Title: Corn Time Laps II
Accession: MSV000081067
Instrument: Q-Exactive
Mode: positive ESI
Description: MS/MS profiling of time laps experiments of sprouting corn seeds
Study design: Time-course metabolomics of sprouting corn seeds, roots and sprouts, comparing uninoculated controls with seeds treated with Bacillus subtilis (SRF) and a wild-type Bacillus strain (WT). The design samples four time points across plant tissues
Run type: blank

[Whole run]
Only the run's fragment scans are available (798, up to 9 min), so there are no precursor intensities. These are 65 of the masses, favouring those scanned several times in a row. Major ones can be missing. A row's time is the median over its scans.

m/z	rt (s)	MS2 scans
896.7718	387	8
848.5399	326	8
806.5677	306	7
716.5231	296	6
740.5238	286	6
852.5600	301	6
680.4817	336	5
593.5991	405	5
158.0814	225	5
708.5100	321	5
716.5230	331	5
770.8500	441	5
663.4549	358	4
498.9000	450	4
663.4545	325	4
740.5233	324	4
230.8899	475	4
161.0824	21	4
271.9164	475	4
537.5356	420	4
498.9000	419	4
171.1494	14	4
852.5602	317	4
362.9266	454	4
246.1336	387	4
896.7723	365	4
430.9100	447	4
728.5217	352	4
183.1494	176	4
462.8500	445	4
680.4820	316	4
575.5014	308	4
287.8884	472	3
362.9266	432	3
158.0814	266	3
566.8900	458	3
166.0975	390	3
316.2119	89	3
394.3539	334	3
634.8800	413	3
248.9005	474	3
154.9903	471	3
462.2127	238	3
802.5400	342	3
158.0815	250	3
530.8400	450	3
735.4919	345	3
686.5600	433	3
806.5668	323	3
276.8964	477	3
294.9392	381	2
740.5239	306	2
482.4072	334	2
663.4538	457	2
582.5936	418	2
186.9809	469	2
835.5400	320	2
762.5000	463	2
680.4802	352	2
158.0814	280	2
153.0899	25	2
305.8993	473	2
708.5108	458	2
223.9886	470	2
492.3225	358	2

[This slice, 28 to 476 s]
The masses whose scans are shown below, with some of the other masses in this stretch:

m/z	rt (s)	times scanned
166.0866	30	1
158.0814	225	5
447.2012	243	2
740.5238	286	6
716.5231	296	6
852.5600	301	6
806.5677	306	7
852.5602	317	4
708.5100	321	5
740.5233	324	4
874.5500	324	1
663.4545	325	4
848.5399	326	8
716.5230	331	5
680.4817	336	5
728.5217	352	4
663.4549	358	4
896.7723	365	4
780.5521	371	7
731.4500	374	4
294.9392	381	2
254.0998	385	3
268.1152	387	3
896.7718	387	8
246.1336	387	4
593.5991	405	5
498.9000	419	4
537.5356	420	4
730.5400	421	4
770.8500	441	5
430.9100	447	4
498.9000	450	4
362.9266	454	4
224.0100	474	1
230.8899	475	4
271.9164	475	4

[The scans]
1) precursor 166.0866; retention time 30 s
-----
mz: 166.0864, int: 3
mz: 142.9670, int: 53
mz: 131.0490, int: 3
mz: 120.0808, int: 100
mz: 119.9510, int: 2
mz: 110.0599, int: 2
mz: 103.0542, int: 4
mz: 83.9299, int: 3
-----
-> Likely Phenylalanine, NC(Cc1ccccc1)C(=O)O (C9H11NO2, [M+H]+).
Candidates for C9H11NO2 [M+H]+, with the chance of each: Phenylalanine, NC(Cc1ccccc1)C(=O)O, p=88%; other, p=12%
Assigned peaks: 120.0808: C8H10N+ phenylalanine immonium; 166.0864: precursor

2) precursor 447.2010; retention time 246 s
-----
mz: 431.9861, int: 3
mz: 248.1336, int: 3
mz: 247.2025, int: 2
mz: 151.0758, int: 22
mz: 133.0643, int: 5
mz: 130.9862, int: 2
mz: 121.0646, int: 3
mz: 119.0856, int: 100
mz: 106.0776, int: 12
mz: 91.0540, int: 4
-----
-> Ion C24H31O8+, likely [M+H]+ of C24H30O8; structure open.
Candidates for C24H30O8 [M+H]+, with the chance of each: COc1ccc(C2OC3COC(c4ccc(C)c(C)c4)OC3C(C(O)CO)O2)cc1OC, p=13%; COc1ccc(C2OCC3OC(c4ccc(C)c(C)c4)OC(C(O)CO)C3O2)cc1OC, p=9%; other, p=78%
Assigned peaks: 91.0540: C7H7+; 106.0776: C8H10+•; 119.0856: C9H11+; 133.0643: C9H9O+; 151.0758: C9H11O2+

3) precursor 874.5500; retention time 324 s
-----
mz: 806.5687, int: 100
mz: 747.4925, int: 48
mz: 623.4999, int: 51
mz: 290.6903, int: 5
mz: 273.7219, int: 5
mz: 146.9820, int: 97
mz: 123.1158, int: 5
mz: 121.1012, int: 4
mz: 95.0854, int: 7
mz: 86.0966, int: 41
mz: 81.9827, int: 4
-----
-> Small ions: 95.0854 C7H11+, 86.0966 C5H12N+. Commonly read as 86.0966 (leucine or isoleucine immonium), though other structures fit. No confident formula. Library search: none.

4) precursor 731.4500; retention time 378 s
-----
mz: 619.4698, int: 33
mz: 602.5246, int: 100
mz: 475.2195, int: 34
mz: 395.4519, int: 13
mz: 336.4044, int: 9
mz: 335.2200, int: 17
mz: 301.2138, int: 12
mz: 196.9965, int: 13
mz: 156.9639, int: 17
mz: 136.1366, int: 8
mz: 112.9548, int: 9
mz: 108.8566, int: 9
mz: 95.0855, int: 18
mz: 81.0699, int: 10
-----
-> Small ions: 95.0855 C7H11+, 81.0699 C6H9+. No confident formula. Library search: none.

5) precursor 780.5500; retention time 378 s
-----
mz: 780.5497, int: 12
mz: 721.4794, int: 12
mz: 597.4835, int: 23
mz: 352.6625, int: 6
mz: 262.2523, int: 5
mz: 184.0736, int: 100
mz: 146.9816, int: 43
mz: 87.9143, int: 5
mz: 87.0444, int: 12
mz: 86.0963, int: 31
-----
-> Likely the lipid PC 36:5 (C44H78NO8P, [M+H]+).
Assigned peaks: 86.0963: C5H12N+; 87.0444: C4H7O2+; 184.0736: C5H15NO4P+; 262.2523: C18H32N+; 721.4794: C41H70O8P+ loss of C3H9N; 780.5497: precursor

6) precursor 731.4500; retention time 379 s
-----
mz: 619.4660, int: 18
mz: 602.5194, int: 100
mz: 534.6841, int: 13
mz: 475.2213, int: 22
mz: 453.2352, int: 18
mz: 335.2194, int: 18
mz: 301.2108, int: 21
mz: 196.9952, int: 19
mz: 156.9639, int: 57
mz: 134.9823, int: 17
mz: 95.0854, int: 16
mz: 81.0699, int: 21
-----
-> Small ions: 95.0854 C7H11+, 81.0699 C6H9+. No confident formula. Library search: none.

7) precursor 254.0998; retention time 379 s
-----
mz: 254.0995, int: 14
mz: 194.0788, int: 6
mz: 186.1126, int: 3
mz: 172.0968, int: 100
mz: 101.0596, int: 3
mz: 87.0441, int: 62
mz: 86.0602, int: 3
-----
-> [M+Na]+ of C10H17NO5; best candidate, uncertain: 2-[acetyl(2-acetyloxyethyl)amino]ethyl acetate, CC(=O)OCCN(CCOC(C)=O)C(C)=O.
Candidates for C10H17NO5 [M+Na]+, with the chance of each: 2-[acetyl(2-acetyloxyethyl)amino]ethyl acetate, CC(=O)OCCN(CCOC(C)=O)C(C)=O, p=65%; other, p=35%
Assigned peaks: 87.0441: C4H7O2+; 172.0968: C8H14NO3+ loss of C2H3NaO2; 194.0788: C8H13NNaO3+ loss of C2H4O2; 254.0995: precursor

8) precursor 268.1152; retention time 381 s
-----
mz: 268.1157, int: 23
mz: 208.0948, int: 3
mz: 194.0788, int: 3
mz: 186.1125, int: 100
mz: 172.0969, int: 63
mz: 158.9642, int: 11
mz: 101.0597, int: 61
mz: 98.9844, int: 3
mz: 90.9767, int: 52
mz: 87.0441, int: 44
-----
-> Tentative composition C11H19NNaO5+. This ion alone may not settle the call.
Assigned peaks: 87.0441: C4H7O2+; 101.0597: C5H9O2+; 172.0969: C8H14NO3+ loss of C3H5NaO2; 186.1125: C9H16NO3+ loss of C2H3NaO2; 268.1157: precursor

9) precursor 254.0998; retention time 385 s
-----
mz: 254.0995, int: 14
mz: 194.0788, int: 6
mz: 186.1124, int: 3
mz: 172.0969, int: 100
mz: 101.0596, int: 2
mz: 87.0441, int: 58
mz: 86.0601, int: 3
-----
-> [M+Na]+ of C10H17NO5; best candidate, uncertain: 2-[acetyl(2-acetyloxyethyl)amino]ethyl acetate, CC(=O)OCCN(CCOC(C)=O)C(C)=O.
Candidates for C10H17NO5 [M+Na]+, with the chance of each: 2-[acetyl(2-acetyloxyethyl)amino]ethyl acetate, CC(=O)OCCN(CCOC(C)=O)C(C)=O, p=65%; other, p=35%
Assigned peaks: 87.0441: C4H7O2+; 172.0969: C8H14NO3+ loss of C2H3NaO2; 194.0788: C8H13NNaO3+ loss of C2H4O2; 254.0995: precursor

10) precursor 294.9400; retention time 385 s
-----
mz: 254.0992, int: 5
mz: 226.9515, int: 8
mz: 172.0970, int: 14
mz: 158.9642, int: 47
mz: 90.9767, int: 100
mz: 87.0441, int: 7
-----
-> Likely salt cluster ion.

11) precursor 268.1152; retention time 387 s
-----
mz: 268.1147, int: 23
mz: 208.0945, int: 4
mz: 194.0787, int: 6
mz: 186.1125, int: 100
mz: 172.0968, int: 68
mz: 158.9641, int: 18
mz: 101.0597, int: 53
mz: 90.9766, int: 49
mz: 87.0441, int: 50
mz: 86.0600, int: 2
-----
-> Ion C11H19NNaO5+, likely [M+Na]+ of C11H19NO5; structure open. This ion alone may not settle the call.
Assigned peaks: 87.0441: C4H7O2+; 101.0597: C5H9O2+; 172.0968: C8H14NO3+ loss of C3H5NaO2; 186.1125: C9H16NO3+ loss of C2H3NaO2; 194.0787: C8H13NNaO3+ loss of C3H6O2; 208.0945: C9H15NNaO3+ loss of C2H4O2; 268.1147: precursor

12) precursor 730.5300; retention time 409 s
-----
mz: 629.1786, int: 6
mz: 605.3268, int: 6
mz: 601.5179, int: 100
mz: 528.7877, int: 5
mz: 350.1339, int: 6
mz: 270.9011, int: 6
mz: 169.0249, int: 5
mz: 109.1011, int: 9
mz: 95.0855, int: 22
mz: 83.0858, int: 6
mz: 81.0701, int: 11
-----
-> Tentatively CCCCCC=CCC=CCCCCCCCC(=O)OCC(COP(=O)(O)OC)OC(=O)CCCCCCCC=CCC=CCCCCC or a related isomer (C40H71O8P, [M+NH4]+). The selected precursor is its M+2 isotope peak.

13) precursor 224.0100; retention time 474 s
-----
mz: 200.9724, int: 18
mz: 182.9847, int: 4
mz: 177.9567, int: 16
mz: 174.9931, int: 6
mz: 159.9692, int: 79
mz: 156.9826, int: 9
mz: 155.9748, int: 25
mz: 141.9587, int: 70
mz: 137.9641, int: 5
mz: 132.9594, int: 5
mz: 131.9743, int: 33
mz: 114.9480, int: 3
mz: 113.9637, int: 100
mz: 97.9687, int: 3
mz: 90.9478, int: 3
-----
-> Likely inorganic or metal-containing ion.

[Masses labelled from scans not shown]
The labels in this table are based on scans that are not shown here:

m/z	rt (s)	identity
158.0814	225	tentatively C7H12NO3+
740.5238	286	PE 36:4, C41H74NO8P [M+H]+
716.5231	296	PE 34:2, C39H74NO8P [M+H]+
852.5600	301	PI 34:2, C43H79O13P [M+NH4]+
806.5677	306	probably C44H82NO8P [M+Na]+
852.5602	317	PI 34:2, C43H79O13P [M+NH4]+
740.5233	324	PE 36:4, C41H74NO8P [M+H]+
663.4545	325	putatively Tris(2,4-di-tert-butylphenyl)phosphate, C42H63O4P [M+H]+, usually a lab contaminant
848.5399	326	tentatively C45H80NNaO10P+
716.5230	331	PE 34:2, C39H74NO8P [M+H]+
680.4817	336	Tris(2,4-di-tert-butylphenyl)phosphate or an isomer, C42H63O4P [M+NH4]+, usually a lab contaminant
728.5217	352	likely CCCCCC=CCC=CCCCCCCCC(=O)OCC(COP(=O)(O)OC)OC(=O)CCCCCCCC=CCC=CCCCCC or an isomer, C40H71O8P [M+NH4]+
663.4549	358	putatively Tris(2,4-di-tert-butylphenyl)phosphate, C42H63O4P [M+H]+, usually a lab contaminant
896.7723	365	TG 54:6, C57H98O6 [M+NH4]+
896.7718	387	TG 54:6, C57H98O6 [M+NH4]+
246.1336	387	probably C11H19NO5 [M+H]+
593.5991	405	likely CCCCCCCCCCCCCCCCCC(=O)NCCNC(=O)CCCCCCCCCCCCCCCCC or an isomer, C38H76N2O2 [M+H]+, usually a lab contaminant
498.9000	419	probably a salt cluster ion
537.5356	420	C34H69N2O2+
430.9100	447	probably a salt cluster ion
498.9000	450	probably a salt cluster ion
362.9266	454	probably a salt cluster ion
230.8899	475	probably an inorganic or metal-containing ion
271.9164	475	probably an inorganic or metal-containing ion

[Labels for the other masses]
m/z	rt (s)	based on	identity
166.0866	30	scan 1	likely Phenylalanine, C9H11NO2 [M+H]+
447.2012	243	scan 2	probably C24H30O8 [M+H]+
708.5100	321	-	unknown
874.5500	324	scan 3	unknown
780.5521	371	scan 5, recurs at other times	likely PC 36:5, C44H78NO8P [M+H]+ (perhaps background, or a peak's tail)
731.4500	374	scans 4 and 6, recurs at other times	unknown (perhaps background, or a peak's tail)
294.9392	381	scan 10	probably a salt cluster ion
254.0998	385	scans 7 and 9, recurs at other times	tentatively 2-[acetyl(2-acetyloxyethyl)amino]ethyl acetate, C10H17NO5 [M+Na]+, usually a lab contaminant (perhaps background, or a peak's tail)
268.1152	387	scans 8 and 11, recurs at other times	probably C11H19NO5 [M+Na]+ (perhaps background, or a peak's tail)
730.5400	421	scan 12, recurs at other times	perhaps an isotope peak of C40H75NO8P+ (perhaps background, or a peak's tail)
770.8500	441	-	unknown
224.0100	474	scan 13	probably an inorganic or metal-containing ion